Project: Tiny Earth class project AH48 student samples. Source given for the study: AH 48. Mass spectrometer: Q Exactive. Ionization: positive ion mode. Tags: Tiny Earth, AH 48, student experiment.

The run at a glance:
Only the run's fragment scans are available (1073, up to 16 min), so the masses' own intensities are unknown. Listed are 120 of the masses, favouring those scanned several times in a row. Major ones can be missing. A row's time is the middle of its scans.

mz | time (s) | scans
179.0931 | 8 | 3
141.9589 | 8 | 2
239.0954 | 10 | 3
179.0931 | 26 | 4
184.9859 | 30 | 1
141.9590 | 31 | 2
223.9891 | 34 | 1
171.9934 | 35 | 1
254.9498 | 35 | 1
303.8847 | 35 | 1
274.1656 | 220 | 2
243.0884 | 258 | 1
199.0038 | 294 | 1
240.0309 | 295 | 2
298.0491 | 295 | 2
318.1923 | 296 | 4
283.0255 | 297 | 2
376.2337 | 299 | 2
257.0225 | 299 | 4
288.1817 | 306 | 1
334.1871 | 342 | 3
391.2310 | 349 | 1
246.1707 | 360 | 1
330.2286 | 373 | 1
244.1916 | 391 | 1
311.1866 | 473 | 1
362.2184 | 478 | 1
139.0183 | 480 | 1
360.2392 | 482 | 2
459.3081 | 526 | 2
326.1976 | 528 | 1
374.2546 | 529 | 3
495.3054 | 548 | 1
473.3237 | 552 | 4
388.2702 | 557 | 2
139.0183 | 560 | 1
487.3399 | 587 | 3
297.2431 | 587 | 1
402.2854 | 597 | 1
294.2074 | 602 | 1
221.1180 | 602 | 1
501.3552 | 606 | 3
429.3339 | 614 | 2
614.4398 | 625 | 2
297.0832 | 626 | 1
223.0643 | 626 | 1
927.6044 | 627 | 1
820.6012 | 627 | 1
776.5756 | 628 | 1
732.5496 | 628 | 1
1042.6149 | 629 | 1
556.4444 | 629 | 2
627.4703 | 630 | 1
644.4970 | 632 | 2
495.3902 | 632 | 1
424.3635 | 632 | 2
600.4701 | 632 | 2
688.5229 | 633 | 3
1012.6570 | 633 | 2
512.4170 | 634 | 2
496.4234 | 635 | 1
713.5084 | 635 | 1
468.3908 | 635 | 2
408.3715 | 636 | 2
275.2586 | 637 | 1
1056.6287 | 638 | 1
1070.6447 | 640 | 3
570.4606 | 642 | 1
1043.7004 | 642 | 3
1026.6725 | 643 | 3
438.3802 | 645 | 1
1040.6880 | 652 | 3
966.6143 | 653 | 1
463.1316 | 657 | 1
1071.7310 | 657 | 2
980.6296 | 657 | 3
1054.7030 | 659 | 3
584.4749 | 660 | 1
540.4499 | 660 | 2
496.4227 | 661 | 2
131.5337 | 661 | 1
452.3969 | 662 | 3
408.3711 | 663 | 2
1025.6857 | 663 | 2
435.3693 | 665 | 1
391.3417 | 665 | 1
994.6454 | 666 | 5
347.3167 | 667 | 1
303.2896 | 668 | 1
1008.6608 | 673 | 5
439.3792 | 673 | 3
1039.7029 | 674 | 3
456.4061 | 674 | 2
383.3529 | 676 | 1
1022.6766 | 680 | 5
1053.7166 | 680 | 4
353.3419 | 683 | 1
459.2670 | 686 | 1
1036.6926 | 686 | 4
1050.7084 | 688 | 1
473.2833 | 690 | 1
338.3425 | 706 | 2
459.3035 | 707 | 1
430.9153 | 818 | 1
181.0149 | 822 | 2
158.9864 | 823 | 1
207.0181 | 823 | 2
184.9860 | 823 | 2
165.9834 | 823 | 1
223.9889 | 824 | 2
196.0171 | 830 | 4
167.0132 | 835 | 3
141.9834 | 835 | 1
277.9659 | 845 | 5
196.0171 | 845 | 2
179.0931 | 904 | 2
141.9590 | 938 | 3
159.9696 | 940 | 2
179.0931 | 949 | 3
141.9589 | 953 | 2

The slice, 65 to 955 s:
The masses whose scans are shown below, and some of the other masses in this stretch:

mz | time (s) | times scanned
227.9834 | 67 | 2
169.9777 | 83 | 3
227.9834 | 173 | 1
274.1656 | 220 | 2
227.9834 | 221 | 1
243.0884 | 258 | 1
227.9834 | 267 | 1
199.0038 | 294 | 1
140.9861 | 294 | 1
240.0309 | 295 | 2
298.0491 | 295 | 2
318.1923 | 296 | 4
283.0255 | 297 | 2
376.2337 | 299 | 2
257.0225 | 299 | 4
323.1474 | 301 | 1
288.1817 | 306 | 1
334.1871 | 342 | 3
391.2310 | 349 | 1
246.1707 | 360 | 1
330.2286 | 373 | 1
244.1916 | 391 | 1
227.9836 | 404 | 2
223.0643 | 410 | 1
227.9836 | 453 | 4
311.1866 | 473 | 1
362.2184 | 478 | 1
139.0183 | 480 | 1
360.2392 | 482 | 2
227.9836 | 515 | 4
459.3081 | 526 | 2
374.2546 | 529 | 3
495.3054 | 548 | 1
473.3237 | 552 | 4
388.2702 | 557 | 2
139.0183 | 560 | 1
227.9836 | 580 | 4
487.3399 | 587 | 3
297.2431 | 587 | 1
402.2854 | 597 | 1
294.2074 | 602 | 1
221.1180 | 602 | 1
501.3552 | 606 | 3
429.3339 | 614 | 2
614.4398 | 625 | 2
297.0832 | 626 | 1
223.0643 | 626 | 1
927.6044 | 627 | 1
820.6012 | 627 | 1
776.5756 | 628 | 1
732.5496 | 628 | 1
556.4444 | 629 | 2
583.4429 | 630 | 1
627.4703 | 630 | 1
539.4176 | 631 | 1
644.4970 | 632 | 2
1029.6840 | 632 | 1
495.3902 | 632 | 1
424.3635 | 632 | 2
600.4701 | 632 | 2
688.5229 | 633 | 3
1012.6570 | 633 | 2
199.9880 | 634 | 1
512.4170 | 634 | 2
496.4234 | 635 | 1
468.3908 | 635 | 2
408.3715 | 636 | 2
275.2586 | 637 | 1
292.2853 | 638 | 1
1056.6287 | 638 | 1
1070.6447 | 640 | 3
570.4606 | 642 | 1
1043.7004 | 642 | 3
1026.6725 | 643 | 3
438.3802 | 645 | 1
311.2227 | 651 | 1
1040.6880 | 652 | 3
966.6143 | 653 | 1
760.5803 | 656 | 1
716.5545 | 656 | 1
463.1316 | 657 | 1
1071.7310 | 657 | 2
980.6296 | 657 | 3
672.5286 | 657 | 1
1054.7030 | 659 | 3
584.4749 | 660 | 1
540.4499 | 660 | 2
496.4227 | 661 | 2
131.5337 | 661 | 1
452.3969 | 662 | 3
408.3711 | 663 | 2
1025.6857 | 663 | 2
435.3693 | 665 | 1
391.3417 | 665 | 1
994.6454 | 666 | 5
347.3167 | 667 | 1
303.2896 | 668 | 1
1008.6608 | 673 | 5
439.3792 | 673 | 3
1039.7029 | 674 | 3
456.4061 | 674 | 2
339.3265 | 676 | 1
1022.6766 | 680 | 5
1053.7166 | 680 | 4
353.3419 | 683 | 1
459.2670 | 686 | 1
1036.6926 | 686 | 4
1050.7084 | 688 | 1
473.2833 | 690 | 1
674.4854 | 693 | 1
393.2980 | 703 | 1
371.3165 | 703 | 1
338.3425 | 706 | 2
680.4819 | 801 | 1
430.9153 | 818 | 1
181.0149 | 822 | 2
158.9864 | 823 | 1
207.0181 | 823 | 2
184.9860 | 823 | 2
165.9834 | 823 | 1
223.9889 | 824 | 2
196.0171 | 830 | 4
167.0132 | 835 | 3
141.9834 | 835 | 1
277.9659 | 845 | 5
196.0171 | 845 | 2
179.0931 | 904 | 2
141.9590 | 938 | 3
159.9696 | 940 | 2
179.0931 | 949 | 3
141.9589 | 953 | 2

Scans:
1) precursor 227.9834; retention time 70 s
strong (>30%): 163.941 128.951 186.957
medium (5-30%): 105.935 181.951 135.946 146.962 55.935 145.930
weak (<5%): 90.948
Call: Likely inorganic or metal-containing ion. Estimated probability 0.80.

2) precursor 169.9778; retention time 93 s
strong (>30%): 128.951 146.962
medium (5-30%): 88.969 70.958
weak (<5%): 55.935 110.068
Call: Likely inorganic or metal-containing ion. Estimated probability 0.80.

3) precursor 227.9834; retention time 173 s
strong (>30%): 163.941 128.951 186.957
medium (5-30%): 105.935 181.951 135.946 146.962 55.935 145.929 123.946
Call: Likely inorganic or metal-containing ion. Estimated probability 0.80.

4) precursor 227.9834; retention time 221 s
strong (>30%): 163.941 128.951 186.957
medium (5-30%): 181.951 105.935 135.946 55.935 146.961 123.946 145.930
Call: Likely inorganic or metal-containing ion. Estimated probability 0.80.

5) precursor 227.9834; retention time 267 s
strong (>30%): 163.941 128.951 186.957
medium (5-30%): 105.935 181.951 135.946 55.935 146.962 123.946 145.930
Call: Likely inorganic or metal-containing ion. Estimated probability 0.80.

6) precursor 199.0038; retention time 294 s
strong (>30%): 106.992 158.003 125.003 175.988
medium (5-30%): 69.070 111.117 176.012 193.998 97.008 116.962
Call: Precursor loses C2H2O3 to 125.003. No confident formula. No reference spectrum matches.

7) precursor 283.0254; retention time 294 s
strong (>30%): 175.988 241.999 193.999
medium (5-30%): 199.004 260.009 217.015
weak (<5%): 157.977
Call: Formula candidates: C7H13N2O6P2+, score 0.15. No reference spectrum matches.

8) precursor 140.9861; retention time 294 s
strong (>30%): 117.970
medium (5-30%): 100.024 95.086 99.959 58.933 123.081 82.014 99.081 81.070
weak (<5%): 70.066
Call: No confident formula. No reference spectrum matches.

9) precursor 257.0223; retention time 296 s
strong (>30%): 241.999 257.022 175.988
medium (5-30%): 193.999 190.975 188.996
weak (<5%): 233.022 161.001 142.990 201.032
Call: Formula candidates: C8H11ClFO6+, score 0.84; C11H10ClO5+, score 0.14. The first would be C8H10ClFO6 as [M+H]+. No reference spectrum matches.

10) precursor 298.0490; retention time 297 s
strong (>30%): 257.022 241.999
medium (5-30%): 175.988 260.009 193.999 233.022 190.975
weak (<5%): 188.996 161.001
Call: Formula candidates: C13H13ClNO5+, score 0.10. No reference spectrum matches.

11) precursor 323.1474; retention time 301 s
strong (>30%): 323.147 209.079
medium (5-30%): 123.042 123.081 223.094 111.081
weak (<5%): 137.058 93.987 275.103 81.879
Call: Likely formula C15H24O6 ([M+Na]+, ion C15H24NaO6+). Estimated probability 0.78.
Annotated peaks:
  111.081 = C7H11O+
  123.042 = C5H8NaO2+
  123.081 = C8H11O+
  137.058 = C6H10NaO2+
  209.079 = C9H14NaO4+
  223.094 = C10H16NaO4+
  323.147 = C15H24NaO6+ precursor

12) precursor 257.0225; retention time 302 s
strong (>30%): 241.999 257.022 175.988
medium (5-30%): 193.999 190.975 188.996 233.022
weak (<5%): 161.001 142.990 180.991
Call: Formula C8H10ClFO6 ([M+H]+), rings plus double bonds: 3. No structure assigned.

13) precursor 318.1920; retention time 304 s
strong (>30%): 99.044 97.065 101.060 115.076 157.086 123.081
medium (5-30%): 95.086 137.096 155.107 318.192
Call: Comes out with scan 11, and the two masses fit one molecule, C15H24O6, as [M+Na]+ there and [M+NH4]+ here. So this ion is probably C15H28NO6+.
Annotated peaks:
  95.086 = C7H11+
  97.065 = C6H9O+
  99.044 = C5H7O2+
  101.060 = C5H9O2+
  115.076 = C6H11O2+
  123.081 = C8H11O+
  137.096 = C9H13O+
  155.107 = C9H15O2+
  157.086 = C8H13O3+
  318.192 = C15H28NO6+ precursor

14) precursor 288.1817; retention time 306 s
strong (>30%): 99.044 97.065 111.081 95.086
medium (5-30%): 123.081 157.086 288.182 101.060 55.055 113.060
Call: Likely formula C14H22O5 ([M+NH4]+, ion C14H26NO5+). Estimated probability 0.79.
Annotated peaks:
  55.055 = C4H7+
  95.086 = C7H11+
  97.065 = C6H9O+
  99.044 = C5H7O2+
  101.060 = C5H9O2+
  111.081 = C7H11O+
  113.060 = C6H9O2+
  123.081 = C8H11O+
  157.086 = C8H13O3+
  288.182 = C14H26NO5+ precursor

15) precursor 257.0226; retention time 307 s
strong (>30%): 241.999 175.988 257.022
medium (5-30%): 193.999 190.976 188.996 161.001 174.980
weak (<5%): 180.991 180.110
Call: Level 4: C8H10ClFO6 | [M+H]+.

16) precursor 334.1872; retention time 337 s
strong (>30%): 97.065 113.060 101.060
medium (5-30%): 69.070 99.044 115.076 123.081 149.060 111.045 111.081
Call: Likely formula C15H24O7 ([M+NH4]+, ion C15H28NO7+). Estimated probability 0.91.
Annotated peaks:
  69.070 = C5H9+
  97.065 = C6H9O+
  99.044 = C5H7O2+
  101.060 = C5H9O2+
  111.045 = C6H7O2+
  111.081 = C7H11O+
  113.060 = C6H9O2+
  115.076 = C6H11O2+
  123.081 = C8H11O+
  149.060 = C9H9O2+
Chance of each structure for C15H24O7 [M+NH4]+:
  CC1(C)OCC(C2OC(C)(C)OC2C2OC(C)(C)OC2=O)O1 (10%)
  none of these (90%)

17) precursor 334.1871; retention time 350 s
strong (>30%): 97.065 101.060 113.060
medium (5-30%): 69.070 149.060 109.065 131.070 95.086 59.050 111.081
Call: Likely formula C15H24O7 ([M+NH4]+, ion C15H28NO7+). Estimated probability 0.90.
Annotated peaks:
  59.050 = C3H7O+
  69.070 = C5H9+
  95.086 = C7H11+
  97.065 = C6H9O+
  101.060 = C5H9O2+
  109.065 = C7H9O+
  111.081 = C7H11O+
  113.060 = C6H9O2+
  131.070 = C6H11O3+
  149.060 = C9H9O2+
Chance of each structure for C15H24O7 [M+NH4]+:
  CC1(C)OCC(C2OC(C)(C)OC2C2OC(C)(C)OC2=O)O1 (10%)
  none of these (90%)

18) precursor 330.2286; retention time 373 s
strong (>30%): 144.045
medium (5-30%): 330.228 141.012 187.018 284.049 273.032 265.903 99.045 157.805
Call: Tentative composition C17H32NO5+. Estimated probability 0.62.
Annotated peaks:
  99.045 = C5H7O2+
  144.045 = C9H6NO+
  330.228 = C17H32NO5+ precursor

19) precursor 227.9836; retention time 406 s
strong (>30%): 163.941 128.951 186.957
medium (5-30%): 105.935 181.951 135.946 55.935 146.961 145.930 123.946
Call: Likely inorganic or metal-containing ion. Estimated probability 0.80.

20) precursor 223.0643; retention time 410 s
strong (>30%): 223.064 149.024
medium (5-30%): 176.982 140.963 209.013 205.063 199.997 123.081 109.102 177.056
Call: No confident formula. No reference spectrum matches.

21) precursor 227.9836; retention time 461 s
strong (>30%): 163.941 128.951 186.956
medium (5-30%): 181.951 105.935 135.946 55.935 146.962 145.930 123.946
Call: Likely inorganic or metal-containing ion. Estimated probability 0.80.

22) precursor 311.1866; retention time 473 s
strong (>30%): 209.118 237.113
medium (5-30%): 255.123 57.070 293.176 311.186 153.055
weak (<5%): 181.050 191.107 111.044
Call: Likely formula C17H26O5 ([M+H]+, ion C17H27O5+). Estimated probability 0.83.
Annotated peaks:
  57.070 = C4H9+
  111.044 = C6H7O2+
  153.055 = C8H9O3+
  181.050 = C9H9O4+
  191.107 = C12H15O2+
  209.118 = C12H17O3+
  237.113 = C13H17O4+ (C4H10O lost)
  255.123 = C13H19O5+ (C4H8 lost)
  293.176 = C17H25O4+ (H2O lost)
  311.186 = C17H27O5+ precursor

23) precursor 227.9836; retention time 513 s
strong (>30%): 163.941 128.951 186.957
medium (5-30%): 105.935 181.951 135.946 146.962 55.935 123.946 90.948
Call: Likely inorganic or metal-containing ion. Estimated probability 0.80.

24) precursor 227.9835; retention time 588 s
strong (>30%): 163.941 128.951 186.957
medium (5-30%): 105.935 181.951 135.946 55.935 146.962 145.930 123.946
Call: Likely inorganic or metal-containing ion. Estimated probability 0.80.

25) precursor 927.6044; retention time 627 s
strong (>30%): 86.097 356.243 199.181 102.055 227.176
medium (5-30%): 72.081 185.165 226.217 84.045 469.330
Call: Likely formula C46H82N6O13 ([M+H]+, ion C46H83N6O13+). Estimated probability 0.85.
Annotated peaks:
  72.081 = C4H10N+
  84.045 = C4H6NO+
  86.097 = C5H12N+
  102.055 = C4H8NO2+
  185.165 = C10H21N2O+
  199.181 = C11H23N2O+
  226.217 = C14H28NO+
  227.176 = C12H23N2O2+
  356.243 = C19H34NO5+

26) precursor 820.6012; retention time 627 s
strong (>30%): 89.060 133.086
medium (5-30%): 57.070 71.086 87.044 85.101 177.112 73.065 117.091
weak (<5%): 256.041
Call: Likely formula C40H82O15 ([M+NH4]+, ion C40H86NO15+). Estimated probability 0.87.
Annotated peaks:
  57.070 = C4H9+
  71.086 = C5H11+
  73.065 = C4H9O+
  85.101 = C6H13+
  87.044 = C4H7O2+
  89.060 = C4H9O2+
  117.091 = C6H13O2+
  133.086 = C6H13O3+
  177.112 = C8H17O4+

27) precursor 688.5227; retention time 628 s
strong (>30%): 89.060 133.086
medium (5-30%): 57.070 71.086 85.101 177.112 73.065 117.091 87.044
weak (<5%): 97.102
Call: [M+NH4]+ of C34H70O12; a weak lead is CCCCCCCCCCCCOCCOCCOCCOCCOCCOCCOCCOCCOCCOCCOCCO or something close to it. Estimated probability 0.57. Class: Organooxygen compounds.
Annotated peaks:
  57.070 = C4H9+
  71.086 = C5H11+
  73.065 = C4H9O+
  85.101 = C6H13+
  87.044 = C4H7O2+
  89.060 = C4H9O2+
  117.091 = C6H13O2+
  133.086 = C6H13O3+
  177.112 = C8H17O4+

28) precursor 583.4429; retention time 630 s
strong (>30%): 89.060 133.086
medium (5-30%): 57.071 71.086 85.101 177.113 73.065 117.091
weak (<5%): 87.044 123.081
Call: [M+H]+ of C30H62O10; probably Polidocanol, CCCCCCCCCCCCOCCOCCOCCOCCOCCOCCOCCOCCOCCO or a near isomer. Estimated probability 0.87. Class: Organooxygen compounds.
Annotated peaks:
  57.071 = C4H9+
  71.086 = C5H11+
  73.065 = C4H9O+
  85.101 = C6H13+
  87.044 = C4H7O2+
  89.060 = C4H9O2+
  117.091 = C6H13O2+
  133.086 = C6H13O3+
  177.113 = C8H17O4+

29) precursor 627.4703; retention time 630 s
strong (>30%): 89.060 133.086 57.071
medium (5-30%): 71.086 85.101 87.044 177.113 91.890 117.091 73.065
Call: [M+H]+ of C32H66O11; a weak lead is CCCCCCCCCCCCOCCOCCOCCOCCOCCOCCOCCOCCOCCOCCO or something close to it. Estimated probability 0.50. Class: Organooxygen compounds.
Annotated peaks:
  57.071 = C4H9+
  71.086 = C5H11+
  73.065 = C4H9O+
  85.101 = C6H13+
  87.044 = C4H7O2+
  89.060 = C4H9O2+
  117.091 = C6H13O2+
  133.086 = C6H13O3+
  177.113 = C8H17O4+

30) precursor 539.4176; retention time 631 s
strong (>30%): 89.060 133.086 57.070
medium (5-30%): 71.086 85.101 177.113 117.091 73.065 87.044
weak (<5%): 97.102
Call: [M+H]+ of C28H58O9; probably Octaethylene glycol monododecyl ether, CCCCCCCCCCCCOCCOCCOCCOCCOCCOCCOCCOCCO or a near isomer. Estimated probability 0.72. Class: Organooxygen compounds.
Annotated peaks:
  57.070 = C4H9+
  71.086 = C5H11+
  73.065 = C4H9O+
  85.101 = C6H13+
  87.044 = C4H7O2+
  89.060 = C4H9O2+
  97.102 = C7H13+
  117.091 = C6H13O2+
  133.086 = C6H13O3+
  177.113 = C8H17O4+

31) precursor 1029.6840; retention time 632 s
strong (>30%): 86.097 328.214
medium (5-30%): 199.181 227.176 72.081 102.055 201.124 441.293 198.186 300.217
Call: Tentative composition C50H93N8O14+. This ion alone may not settle the call. Estimated probability 0.87.
Annotated peaks:
  72.081 = C4H10N+
  86.097 = C5H12N+
  102.055 = C4H8NO2+
  198.186 = C12H24NO+
  199.181 = C11H23N2O+
  201.124 = C9H17N2O3+
  227.176 = C12H23N2O2+
  300.217 = C16H30NO4+
  328.214 = C18H26N5O+

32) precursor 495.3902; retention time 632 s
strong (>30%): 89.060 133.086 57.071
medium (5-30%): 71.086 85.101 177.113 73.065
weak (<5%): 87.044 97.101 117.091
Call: [M+H]+ of C26H54O8; a weak lead is Dodecylheptaglycol, CCCCCCCCCCCCOCCOCCOCCOCCOCCOCCOCCO or something close to it. Estimated probability 0.51. Class: Organooxygen compounds.
Annotated peaks:
  57.071 = C4H9+
  71.086 = C5H11+
  73.065 = C4H9O+
  85.101 = C6H13+
  87.044 = C4H7O2+
  89.060 = C4H9O2+
  97.101 = C7H13+
  133.086 = C6H13O3+
  177.113 = C8H17O4+

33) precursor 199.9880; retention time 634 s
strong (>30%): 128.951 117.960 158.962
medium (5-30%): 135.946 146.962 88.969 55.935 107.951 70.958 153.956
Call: Likely inorganic or metal-containing ion. Estimated probability 0.80.

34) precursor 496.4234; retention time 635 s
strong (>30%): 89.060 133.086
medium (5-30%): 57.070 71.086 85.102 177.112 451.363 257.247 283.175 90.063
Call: [M+NH4]+ of C26H54O7; a weak lead is 3,6,9,12,15,18-Hexaoxadotriacontan-1-ol, CCCCCCCCCCCCCCOCCOCCOCCOCCOCCOCCO or something close to it. Estimated probability 0.57. Class: Organooxygen compounds.
Annotated peaks:
  57.070 = C4H9+
  71.086 = C5H11+
  85.102 = C6H13+
  257.247 = C16H33O2+
  283.175 = C12H27O7+
  451.363 = C24H51O7+ (C2H7N lost)

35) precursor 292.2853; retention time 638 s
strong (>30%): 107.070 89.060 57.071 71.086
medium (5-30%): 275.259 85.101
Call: [M+NH4]+ of C16H34O3; a weak lead is 2-(2-dodecoxyethoxy)ethanol, CCCCCCCCCCCCOCCOCCO or something close to it. Estimated probability 0.52. Class: Organooxygen compounds.
Annotated peaks:
  57.071 = C4H9+
  71.086 = C5H11+
  85.101 = C6H13+
  107.070 = C4H11O3+
  275.259 = C16H35O3+ (NH3 lost)

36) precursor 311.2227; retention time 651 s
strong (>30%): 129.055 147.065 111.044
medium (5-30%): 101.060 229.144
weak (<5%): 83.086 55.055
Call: The ion is C18H31O4+. Estimated probability 0.97. Class: Fatty Acyls.
Annotated peaks:
  101.060 = C5H9O2+
  111.044 = C6H7O2+
  129.055 = C6H9O3+
  147.065 = C6H11O4+
  229.144 = C12H21O4+ (C6H10 lost)

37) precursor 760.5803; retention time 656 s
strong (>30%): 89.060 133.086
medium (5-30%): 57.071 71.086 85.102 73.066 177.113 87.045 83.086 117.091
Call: [M+NH4]+ of C38H78O13; a weak lead is CCCCCCCCCCCCCCOCCOCCOCCOCCOCCOCCOCCOCCOCCOCCOCCOCCO or something close to it. Estimated probability 0.52. Class: Organooxygen compounds.
Annotated peaks:
  57.071 = C4H9+
  71.086 = C5H11+
  73.066 = C4H9O+
  83.086 = C6H11+
  85.102 = C6H13+
  87.045 = C4H7O2+
  89.060 = C4H9O2+
  117.091 = C6H13O2+
  133.086 = C6H13O3+
  177.113 = C8H17O4+

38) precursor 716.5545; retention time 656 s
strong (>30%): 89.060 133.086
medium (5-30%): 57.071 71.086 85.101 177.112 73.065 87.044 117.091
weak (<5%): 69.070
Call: [M+NH4]+ of C36H74O12; a weak lead is CCCCCCCCCCCCCCOCCOCCOCCOCCOCCOCCOCCOCCOCCOCCOCCO or something close to it. Estimated probability 0.57. Class: Organooxygen compounds.
Annotated peaks:
  57.071 = C4H9+
  69.070 = C5H9+
  71.086 = C5H11+
  73.065 = C4H9O+
  85.101 = C6H13+
  87.044 = C4H7O2+
  89.060 = C4H9O2+
  117.091 = C6H13O2+
  133.086 = C6H13O3+
  177.112 = C8H17O4+

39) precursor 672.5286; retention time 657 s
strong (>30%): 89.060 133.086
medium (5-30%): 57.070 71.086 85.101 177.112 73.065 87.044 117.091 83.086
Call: [M+NH4]+ of C34H70O11; a weak lead is CCCCCCCCCCCCCCOCCOCCOCCOCCOCCOCCOCCOCCOCCOCCO or something close to it. Estimated probability 0.60. Class: Organooxygen compounds.
Annotated peaks:
  57.070 = C4H9+
  71.086 = C5H11+
  73.065 = C4H9O+
  83.086 = C6H11+
  85.101 = C6H13+
  87.044 = C4H7O2+
  89.060 = C4H9O2+
  117.091 = C6H13O2+
  133.086 = C6H13O3+
  177.112 = C8H17O4+

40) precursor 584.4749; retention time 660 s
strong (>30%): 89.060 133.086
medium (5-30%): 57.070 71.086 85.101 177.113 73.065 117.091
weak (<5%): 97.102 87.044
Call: [M+NH4]+ of C30H62O9; a weak lead is CCCCCCCCCCCCCCOCCOCCOCCOCCOCCOCCOCCOCCO or something close to it. Estimated probability 0.53. Class: Organooxygen compounds.
Annotated peaks:
  57.070 = C4H9+
  71.086 = C5H11+
  73.065 = C4H9O+
  85.101 = C6H13+
  87.044 = C4H7O2+
  89.060 = C4H9O2+
  97.102 = C7H13+
  117.091 = C6H13O2+
  133.086 = C6H13O3+
  177.113 = C8H17O4+
Chance of each structure for C30H62O9 [M+NH4]+:
  CCCCCCCCCCCCCCOCCOCCOCCOCCOCCOCCOCCOCCO (46%)
  none of these (54%)

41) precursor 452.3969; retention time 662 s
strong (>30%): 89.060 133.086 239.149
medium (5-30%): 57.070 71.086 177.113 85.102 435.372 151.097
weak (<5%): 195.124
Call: [M+NH4]+ of C24H50O6; probably CCCCCCCCCCCCCCOCCOCCOCCOCCOCCO or a near isomer. Estimated probability 0.74. Class: Organooxygen compounds.
Annotated peaks:
  57.070 = C4H9+
  71.086 = C5H11+
  85.102 = C6H13+
  151.097 = C6H15O4+
  239.149 = C10H23O6+

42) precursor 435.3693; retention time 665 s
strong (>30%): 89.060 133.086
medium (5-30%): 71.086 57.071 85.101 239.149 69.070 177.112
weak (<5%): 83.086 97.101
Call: Appears at about the same time as scan 41, and together they fit one molecule, C24H50O6, as [M+NH4]+ there and [M+H]+ here. [M+H]+ of C24H50O6; a weak lead is CCCCCCCCCCCCCCOCCOCCOCCOCCOCCO or something close to it. Estimated probability 0.53. Class: Organooxygen compounds.
Annotated peaks:
  57.071 = C4H9+
  69.070 = C5H9+
  71.086 = C5H11+
  83.086 = C6H11+
  85.101 = C6H13+
  97.101 = C7H13+
  239.149 = C10H23O6+

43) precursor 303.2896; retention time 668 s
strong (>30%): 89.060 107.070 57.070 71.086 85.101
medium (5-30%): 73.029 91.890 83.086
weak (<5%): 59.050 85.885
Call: [M+H]+ of C18H38O3; a weak lead is 2-(2-tetradecoxyethoxy)ethanol, CCCCCCCCCCCCCCOCCOCCO or something close to it. Estimated probability 0.57. Class: Organooxygen compounds.
Annotated peaks:
  57.070 = C4H9+
  71.086 = C5H11+
  73.029 = C3H5O2+
  83.086 = C6H11+
  85.101 = C6H13+
  107.070 = C4H11O3+

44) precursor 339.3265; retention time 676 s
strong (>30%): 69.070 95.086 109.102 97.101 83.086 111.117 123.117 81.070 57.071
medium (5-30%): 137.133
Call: Likely formula C22H44O3 ([M+H-H2O]+, ion C22H43O2+). Estimated probability 0.80. Class: Fatty Acyls.
Annotated peaks:
  57.071 = C4H9+
  69.070 = C5H9+
  81.070 = C6H9+
  83.086 = C6H11+
  95.086 = C7H11+
  97.101 = C7H13+
  109.102 = C8H13+
  111.117 = C8H15+
  123.117 = C9H15+
  137.133 = C10H17+

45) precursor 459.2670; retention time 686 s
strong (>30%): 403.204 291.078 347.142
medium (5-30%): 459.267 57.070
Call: Tentative composition C27H40O4P+. Estimated probability 0.54.
Annotated peaks:
  57.070 = C4H9+
  291.078 = C15H16O4P+
  347.142 = C19H24O4P+
  403.204 = C23H32O4P+ (C4H8 lost)
  459.267 = C27H40O4P+ precursor

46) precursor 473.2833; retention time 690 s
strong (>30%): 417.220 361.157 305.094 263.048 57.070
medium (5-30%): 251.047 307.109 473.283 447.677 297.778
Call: Likely formula C28H41O4P ([M+H]+, ion C28H42O4P+). Estimated probability 0.82.
Annotated peaks:
  57.070 = C4H9+
  251.047 = C12H12O4P+
  263.048 = C13H12O4P+
  305.094 = C16H18O4P+
  307.109 = C16H20O4P+
  361.157 = C20H26O4P+
  417.220 = C24H34O4P+ (C4H8 lost)
  473.283 = C28H42O4P+ precursor
Chance of each structure for C28H41O4P [M+H]+:
  CC(C)(C)c1cc2c(c(C(C)(C)C)c1)OP(=O)(O)Oc1c-2cc(C(C)(C)C)cc1C(C)(C)C (19%)
  CC(C)c1cc(C(C)(C)C)cc2c1OP(=O)(O)Oc1c(cc(C(C)(C)C)cc1C(C)(C)C)C2 (in silico) (3%)
  none of these (78%)

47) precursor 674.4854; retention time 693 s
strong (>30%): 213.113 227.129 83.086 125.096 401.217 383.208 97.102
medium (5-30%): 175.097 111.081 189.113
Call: Tentative composition C36H68NO10+.
Annotated peaks:
  83.086 = C6H11+
  97.102 = C7H13+
  111.081 = C7H11O+
  125.096 = C8H13O+
  175.097 = C8H15O4+
  189.113 = C9H17O4+
  213.113 = C11H17O4+
  227.129 = C12H19O4+
  401.217 = C20H33O8+

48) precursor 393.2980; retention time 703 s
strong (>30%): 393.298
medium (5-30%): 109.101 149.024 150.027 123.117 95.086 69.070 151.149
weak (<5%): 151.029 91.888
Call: Likely Di(2-ethylhexyl) adipate, CCCCC(CC)COC(=O)CCCCC(=O)OCC(CC)CCCC (C22H42O4, [M+Na]+). This ion alone may not settle the call. Estimated probability 0.70.
Annotated peaks:
  69.070 = C5H9+
  95.086 = C7H11+
  109.101 = C8H13+
  123.117 = C9H15+
  151.149 = C11H19+
  393.298 = C22H42NaO4+ precursor

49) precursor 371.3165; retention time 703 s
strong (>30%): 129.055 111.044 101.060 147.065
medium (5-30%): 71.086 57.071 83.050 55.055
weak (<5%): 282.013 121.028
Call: Appears at about the same time as scan 48, and together they fit one molecule, C22H42O4, as [M+Na]+ there and [M+H]+ here. Di(2-ethylhexyl) adipate, C22H42O4, [M+H]+, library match (level 2). SMILES C(=O)(CCCCC(=O)OCC(CC)CCCC)OCC(CC)CCCC No standard was run, so an isomer is possible. (Lipids and lipid-like molecules / Fatty Acyls).
Annotated peaks:
  55.055 = C4H7+
  57.071 = C4H9+
  71.086 = C5H11+
  83.050 = C5H7O+
  101.060 = C5H9O2+
  111.044 = C6H7O2+
  129.055 = C6H9O3+
  147.065 = C6H11O4+

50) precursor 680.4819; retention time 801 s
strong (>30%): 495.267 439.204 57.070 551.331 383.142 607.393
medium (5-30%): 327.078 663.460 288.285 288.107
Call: Likely Tris(2,4-di-tert-butylphenyl)phosphate, CC(C)(C)c1ccc(OP(=O)(Oc2ccc(C(C)(C)C)cc2C(C)(C)C)Oc2ccc(C(C)(C)C)cc2C(C)(C)C)c(C(C)(C)C)c1 (C42H63O4P, [M+NH4]+). Estimated probability 0.83. Class: Organic phosphoric acids and derivatives.
Annotated peaks:
  57.070 = C4H9+
  327.078 = C18H16O4P+
  383.142 = C22H24O4P+
  439.204 = C26H32O4P+
  495.267 = C30H40O4P+
  551.331 = C34H48O4P+
  607.393 = C38H56O4P+ (C4H11N lost)
Chance of each structure for C42H63O4P [M+NH4]+:
  Tris(2,4-di-tert-butylphenyl)phosphate, CC(C)(C)c1ccc(OP(=O)(Oc2ccc(C(C)(C)C)cc2C(C)(C)C)Oc2ccc(C(C)(C)C)cc2C(C)(C)C)c(C(C)(C)C)c1 (83%)
  none of these (17%)

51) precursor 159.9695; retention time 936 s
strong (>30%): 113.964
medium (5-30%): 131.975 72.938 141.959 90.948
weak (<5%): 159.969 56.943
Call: Likely inorganic or metal-containing ion. Estimated probability 0.80.

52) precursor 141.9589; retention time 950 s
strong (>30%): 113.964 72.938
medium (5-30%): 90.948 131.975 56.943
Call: Likely inorganic or metal-containing ion. Estimated probability 0.80.

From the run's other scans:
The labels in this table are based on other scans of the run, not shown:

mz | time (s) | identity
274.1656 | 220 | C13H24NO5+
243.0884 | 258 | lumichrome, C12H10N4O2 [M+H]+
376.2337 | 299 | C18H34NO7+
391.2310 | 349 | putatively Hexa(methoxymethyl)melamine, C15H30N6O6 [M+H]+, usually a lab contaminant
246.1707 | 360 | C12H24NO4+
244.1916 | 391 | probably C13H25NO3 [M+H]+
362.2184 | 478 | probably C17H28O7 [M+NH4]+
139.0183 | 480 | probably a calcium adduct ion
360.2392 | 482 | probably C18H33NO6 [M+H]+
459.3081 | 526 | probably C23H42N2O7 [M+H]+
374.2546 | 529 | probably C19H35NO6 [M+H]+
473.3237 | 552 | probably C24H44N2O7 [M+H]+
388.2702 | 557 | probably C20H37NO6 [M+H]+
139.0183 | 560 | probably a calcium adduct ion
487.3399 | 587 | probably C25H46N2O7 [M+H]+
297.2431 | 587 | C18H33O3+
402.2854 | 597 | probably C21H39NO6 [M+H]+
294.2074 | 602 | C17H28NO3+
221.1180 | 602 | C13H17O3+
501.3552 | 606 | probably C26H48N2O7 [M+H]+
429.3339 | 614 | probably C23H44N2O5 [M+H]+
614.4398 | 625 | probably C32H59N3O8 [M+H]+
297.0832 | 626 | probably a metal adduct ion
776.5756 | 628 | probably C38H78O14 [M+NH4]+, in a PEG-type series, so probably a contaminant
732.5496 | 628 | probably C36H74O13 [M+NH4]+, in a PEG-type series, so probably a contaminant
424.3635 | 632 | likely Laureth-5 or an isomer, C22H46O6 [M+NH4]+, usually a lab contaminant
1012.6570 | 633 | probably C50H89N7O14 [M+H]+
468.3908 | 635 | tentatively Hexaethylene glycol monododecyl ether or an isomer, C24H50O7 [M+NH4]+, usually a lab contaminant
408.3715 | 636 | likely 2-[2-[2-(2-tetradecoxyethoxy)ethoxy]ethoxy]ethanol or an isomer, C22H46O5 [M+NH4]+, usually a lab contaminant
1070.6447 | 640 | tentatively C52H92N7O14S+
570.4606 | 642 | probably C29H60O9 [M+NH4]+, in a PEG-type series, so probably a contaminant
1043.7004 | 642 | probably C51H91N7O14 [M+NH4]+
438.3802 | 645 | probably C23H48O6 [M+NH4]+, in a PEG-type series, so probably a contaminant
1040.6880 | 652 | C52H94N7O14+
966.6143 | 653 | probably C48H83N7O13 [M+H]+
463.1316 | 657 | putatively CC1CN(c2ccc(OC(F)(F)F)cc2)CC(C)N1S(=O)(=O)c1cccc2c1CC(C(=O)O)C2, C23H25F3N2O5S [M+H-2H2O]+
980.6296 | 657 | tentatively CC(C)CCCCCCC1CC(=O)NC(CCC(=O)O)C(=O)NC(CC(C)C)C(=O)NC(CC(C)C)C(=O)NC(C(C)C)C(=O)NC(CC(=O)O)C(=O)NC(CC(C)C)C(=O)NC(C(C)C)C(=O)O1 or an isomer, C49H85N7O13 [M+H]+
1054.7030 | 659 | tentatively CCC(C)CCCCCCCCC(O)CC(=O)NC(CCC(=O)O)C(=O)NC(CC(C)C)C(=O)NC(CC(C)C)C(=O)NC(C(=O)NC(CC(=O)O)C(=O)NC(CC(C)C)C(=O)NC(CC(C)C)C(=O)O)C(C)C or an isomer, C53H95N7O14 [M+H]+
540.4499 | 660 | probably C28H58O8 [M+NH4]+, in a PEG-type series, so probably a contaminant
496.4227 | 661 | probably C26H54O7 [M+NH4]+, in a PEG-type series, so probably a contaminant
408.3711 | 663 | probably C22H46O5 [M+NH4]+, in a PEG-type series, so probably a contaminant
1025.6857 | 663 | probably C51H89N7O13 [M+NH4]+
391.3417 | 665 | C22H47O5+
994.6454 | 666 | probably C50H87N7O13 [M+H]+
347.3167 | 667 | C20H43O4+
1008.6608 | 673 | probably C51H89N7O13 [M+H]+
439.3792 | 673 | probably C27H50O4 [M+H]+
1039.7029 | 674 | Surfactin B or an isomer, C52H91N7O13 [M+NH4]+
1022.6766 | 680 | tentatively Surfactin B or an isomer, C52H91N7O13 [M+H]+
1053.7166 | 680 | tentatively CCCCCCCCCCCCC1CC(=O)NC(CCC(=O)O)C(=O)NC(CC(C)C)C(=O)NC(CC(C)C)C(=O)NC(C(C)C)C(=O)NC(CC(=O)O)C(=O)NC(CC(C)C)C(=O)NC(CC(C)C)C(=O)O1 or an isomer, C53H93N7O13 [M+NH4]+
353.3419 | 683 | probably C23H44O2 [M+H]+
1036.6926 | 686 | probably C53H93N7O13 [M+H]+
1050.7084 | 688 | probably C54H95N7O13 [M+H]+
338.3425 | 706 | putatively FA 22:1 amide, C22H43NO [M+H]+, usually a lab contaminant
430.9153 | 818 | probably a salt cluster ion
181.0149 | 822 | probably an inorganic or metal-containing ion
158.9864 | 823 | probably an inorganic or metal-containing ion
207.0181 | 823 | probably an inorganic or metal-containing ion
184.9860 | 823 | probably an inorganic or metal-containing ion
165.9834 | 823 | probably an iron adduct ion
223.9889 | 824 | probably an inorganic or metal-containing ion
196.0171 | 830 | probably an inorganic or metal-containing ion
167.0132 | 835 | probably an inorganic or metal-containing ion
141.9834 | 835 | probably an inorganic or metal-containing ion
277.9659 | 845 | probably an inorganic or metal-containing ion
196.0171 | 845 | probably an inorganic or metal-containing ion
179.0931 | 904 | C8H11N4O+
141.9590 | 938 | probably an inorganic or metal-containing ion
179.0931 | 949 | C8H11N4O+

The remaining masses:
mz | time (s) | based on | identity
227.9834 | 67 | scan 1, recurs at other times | probably an inorganic or metal-containing ion (perhaps background, or a peak's tail)
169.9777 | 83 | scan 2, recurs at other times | probably an inorganic or metal-containing ion (perhaps background, or a peak's tail)
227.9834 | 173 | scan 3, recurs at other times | probably an inorganic or metal-containing ion (perhaps background, or a peak's tail)
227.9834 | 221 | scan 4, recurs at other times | probably an inorganic or metal-containing ion (perhaps background, or a peak's tail)
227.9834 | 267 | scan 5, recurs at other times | probably an inorganic or metal-containing ion (perhaps background, or a peak's tail)
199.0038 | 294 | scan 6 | unknown
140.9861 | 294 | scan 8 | unknown
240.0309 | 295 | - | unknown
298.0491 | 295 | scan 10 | unknown
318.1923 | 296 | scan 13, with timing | probably [M+NH4]+ of the molecule that gives 323.1474 (C15H24O6)
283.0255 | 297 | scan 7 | unknown
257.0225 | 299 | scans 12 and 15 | probably C8H10ClFO6 [M+H]+
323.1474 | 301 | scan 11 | probably C15H24O6 [M+Na]+
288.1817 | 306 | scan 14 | probably C14H22O5 [M+NH4]+
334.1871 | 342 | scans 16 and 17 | probably C15H24O7 [M+NH4]+
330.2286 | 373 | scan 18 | tentatively C17H32NO5+
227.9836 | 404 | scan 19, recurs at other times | probably an inorganic or metal-containing ion (perhaps background, or a peak's tail)
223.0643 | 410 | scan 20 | unknown
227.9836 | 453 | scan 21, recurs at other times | probably an inorganic or metal-containing ion (perhaps background, or a peak's tail)
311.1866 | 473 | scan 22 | probably C17H26O5 [M+H]+
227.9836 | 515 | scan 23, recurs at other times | probably an inorganic or metal-containing ion (perhaps background, or a peak's tail)
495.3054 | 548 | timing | probably [M+Na]+ of the molecule that gives 473.3237 (C24H44N2O7)
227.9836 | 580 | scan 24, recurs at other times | probably an inorganic or metal-containing ion (perhaps background, or a peak's tail)
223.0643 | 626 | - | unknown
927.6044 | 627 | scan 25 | probably C46H82N6O13 [M+H]+
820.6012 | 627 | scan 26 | probably C40H82O15 [M+NH4]+, in a PEG-type series, so probably a contaminant
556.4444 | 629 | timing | probably [M+NH4]+ of the molecule that gives 539.4176 (likely Octaethylene glycol monododecyl ether or an isomer), usually a lab contaminant
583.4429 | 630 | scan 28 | likely Polidocanol or an isomer, C30H62O10 [M+H]+, usually a lab contaminant
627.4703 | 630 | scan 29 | tentatively CCCCCCCCCCCCOCCOCCOCCOCCOCCOCCOCCOCCOCCOCCO or an isomer, C32H66O11 [M+H]+, usually a lab contaminant
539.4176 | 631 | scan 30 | likely Octaethylene glycol monododecyl ether or an isomer, C28H58O9 [M+H]+, usually a lab contaminant
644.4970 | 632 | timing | probably [M+NH4]+ of the molecule that gives 627.4703 (tentatively CCCCCCCCCCCCOCCOCCOCCOCCOCCOCCOCCOCCOCCOCCO or an isomer), usually a lab contaminant
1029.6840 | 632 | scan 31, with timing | probably [M+NH4]+ of the molecule that gives 1012.6570 (C50H89N7O14)
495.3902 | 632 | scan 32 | tentatively Dodecylheptaglycol or an isomer, C26H54O8 [M+H]+, usually a lab contaminant
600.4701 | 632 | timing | probably [M+NH4]+ of the molecule that gives 583.4429 (likely Polidocanol or an isomer), usually a lab contaminant
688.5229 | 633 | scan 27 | tentatively CCCCCCCCCCCCOCCOCCOCCOCCOCCOCCOCCOCCOCCOCCOCCO or an isomer, C34H70O12 [M+NH4]+, usually a lab contaminant
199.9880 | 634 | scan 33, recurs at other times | probably an inorganic or metal-containing ion (perhaps background, or a peak's tail)
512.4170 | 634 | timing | probably [M+NH4]+ of the molecule that gives 495.3902 (tentatively Dodecylheptaglycol or an isomer), usually a lab contaminant
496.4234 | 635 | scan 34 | tentatively 3,6,9,12,15,18-Hexaoxadotriacontan-1-ol or an isomer, C26H54O7 [M+NH4]+, usually a lab contaminant
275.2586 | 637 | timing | probably [M+H]+ of the molecule that gives 292.2853 (tentatively 2-(2-dodecoxyethoxy)ethanol or an isomer), usually a lab contaminant
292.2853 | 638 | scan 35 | tentatively 2-(2-dodecoxyethoxy)ethanol or an isomer, C16H34O3 [M+NH4]+, usually a lab contaminant
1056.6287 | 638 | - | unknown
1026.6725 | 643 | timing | probably [M+H]+ of the molecule that gives 1043.7004 (C51H91N7O14)
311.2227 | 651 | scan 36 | C18H31O4+
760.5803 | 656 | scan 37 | tentatively CCCCCCCCCCCCCCOCCOCCOCCOCCOCCOCCOCCOCCOCCOCCOCCOCCO or an isomer, C38H78O13 [M+NH4]+, usually a lab contaminant
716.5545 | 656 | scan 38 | tentatively CCCCCCCCCCCCCCOCCOCCOCCOCCOCCOCCOCCOCCOCCOCCOCCO or an isomer, C36H74O12 [M+NH4]+, usually a lab contaminant
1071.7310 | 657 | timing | probably [M+NH4]+ of the molecule that gives 1054.7030 (C53H95N7O14)
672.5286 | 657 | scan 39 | tentatively CCCCCCCCCCCCCCOCCOCCOCCOCCOCCOCCOCCOCCOCCOCCO or an isomer, C34H70O11 [M+NH4]+, usually a lab contaminant
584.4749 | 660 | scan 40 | tentatively CCCCCCCCCCCCCCOCCOCCOCCOCCOCCOCCOCCOCCO or an isomer, C30H62O9 [M+NH4]+, usually a lab contaminant
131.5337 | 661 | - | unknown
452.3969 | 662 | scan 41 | likely CCCCCCCCCCCCCCOCCOCCOCCOCCOCCO or an isomer, C24H50O6 [M+NH4]+, usually a lab contaminant
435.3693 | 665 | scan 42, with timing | probably [M+H]+ of the molecule that gives 452.3969 (likely CCCCCCCCCCCCCCOCCOCCOCCOCCOCCO or an isomer), usually a lab contaminant
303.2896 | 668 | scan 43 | tentatively 2-(2-tetradecoxyethoxy)ethanol or an isomer, C18H38O3 [M+H]+, usually a lab contaminant
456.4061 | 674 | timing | probably [M+NH4]+ of the molecule that gives 439.3792 (C27H50O4)
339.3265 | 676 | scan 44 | probably C22H44O3 [M+H-H2O]+
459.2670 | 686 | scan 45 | tentatively C27H40O4P+
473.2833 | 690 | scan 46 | probably C28H41O4P [M+H]+
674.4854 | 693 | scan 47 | tentatively C36H68NO10+
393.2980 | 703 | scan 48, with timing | probably [M+Na]+ of the molecule that gives 371.3165 (putatively Di(2-ethylhexyl) adipate), usually a lab contaminant
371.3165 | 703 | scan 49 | putatively Di(2-ethylhexyl) adipate, C22H42O4 [M+H]+, usually a lab contaminant
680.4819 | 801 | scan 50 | likely Tris(2,4-di-tert-butylphenyl)phosphate, C42H63O4P [M+NH4]+, usually a lab contaminant
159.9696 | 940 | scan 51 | probably an inorganic or metal-containing ion
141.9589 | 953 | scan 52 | probably an inorganic or metal-containing ion

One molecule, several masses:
- At 301 s, 2 masses probably come from one molecule, C15H24O6: 323.1474 [M+Na]+ and 318.1923 [M+NH4]+.
- At 552 s, 2 masses probably come from one molecule, C24H44N2O7: 473.3237 [M+H]+ and 495.3054 [M+Na]+.
- At 630 s, 2 masses probably come from one molecule, likely Polidocanol or an isomer (C30H62O10), usually a lab contaminant: 583.4429 [M+H]+ and 600.4701 [M+NH4]+.
- At 630 s, 2 masses probably come from one molecule, tentatively CCCCCCCCCCCCOCCOCCOCCOCCOCCOCCOCCOCCOCCOCCO or an isomer (C32H66O11), usually a lab contaminant: 627.4703 [M+H]+ and 644.4970 [M+NH4]+.
- At 631 s, 2 masses probably come from one molecule, likely Octaethylene glycol monododecyl ether or an isomer (C28H58O9), usually a lab contaminant: 539.4176 [M+H]+ and 556.4444 [M+NH4]+.
- At 632 s, 2 masses probably come from one molecule, tentatively Dodecylheptaglycol or an isomer (C26H54O8), usually a lab contaminant: 495.3902 [M+H]+ and 512.4170 [M+NH4]+.
- At 633 s, 2 masses probably come from one molecule, C50H89N7O14: 1012.6570 [M+H]+ and 1029.6840 [M+NH4]+.
- At 638 s, 2 masses probably come from one molecule, tentatively 2-(2-dodecoxyethoxy)ethanol or an isomer (C16H34O3), usually a lab contaminant: 292.2853 [M+NH4]+ and 275.2586 [M+H]+.
- At 642 s, 2 masses probably come from one molecule, C51H91N7O14: 1043.7004 [M+NH4]+ and 1026.6725 [M+H]+.
- At 659 s, 2 masses probably come from one molecule, tentatively CCC(C)CCCCCCCCC(O)CC(=O)NC(CCC(=O)O)C(=O)NC(CC(C)C)C(=O)NC(CC(C)C)C(=O)NC(C(=O)NC(CC(=O)O)C(=O)NC(CC(C)C)C(=O)NC(CC(C)C)C(=O)O)C(C)C or an isomer (C53H95N7O14): 1054.7030 [M+H]+ and 1071.7310 [M+NH4]+.
- At 662 s, 2 masses probably come from one molecule, likely CCCCCCCCCCCCCCOCCOCCOCCOCCOCCO or an isomer (C24H50O6), usually a lab contaminant: 452.3969 [M+NH4]+ and 435.3693 [M+H]+.
- At 673 s, 2 masses probably come from one molecule, C27H50O4: 439.3792 [M+H]+ and 456.4061 [M+NH4]+.
- At 703 s, 2 masses probably come from one molecule, putatively Di(2-ethylhexyl) adipate (C22H42O4), usually a lab contaminant: 371.3165 [M+H]+ and 393.2980 [M+Na]+.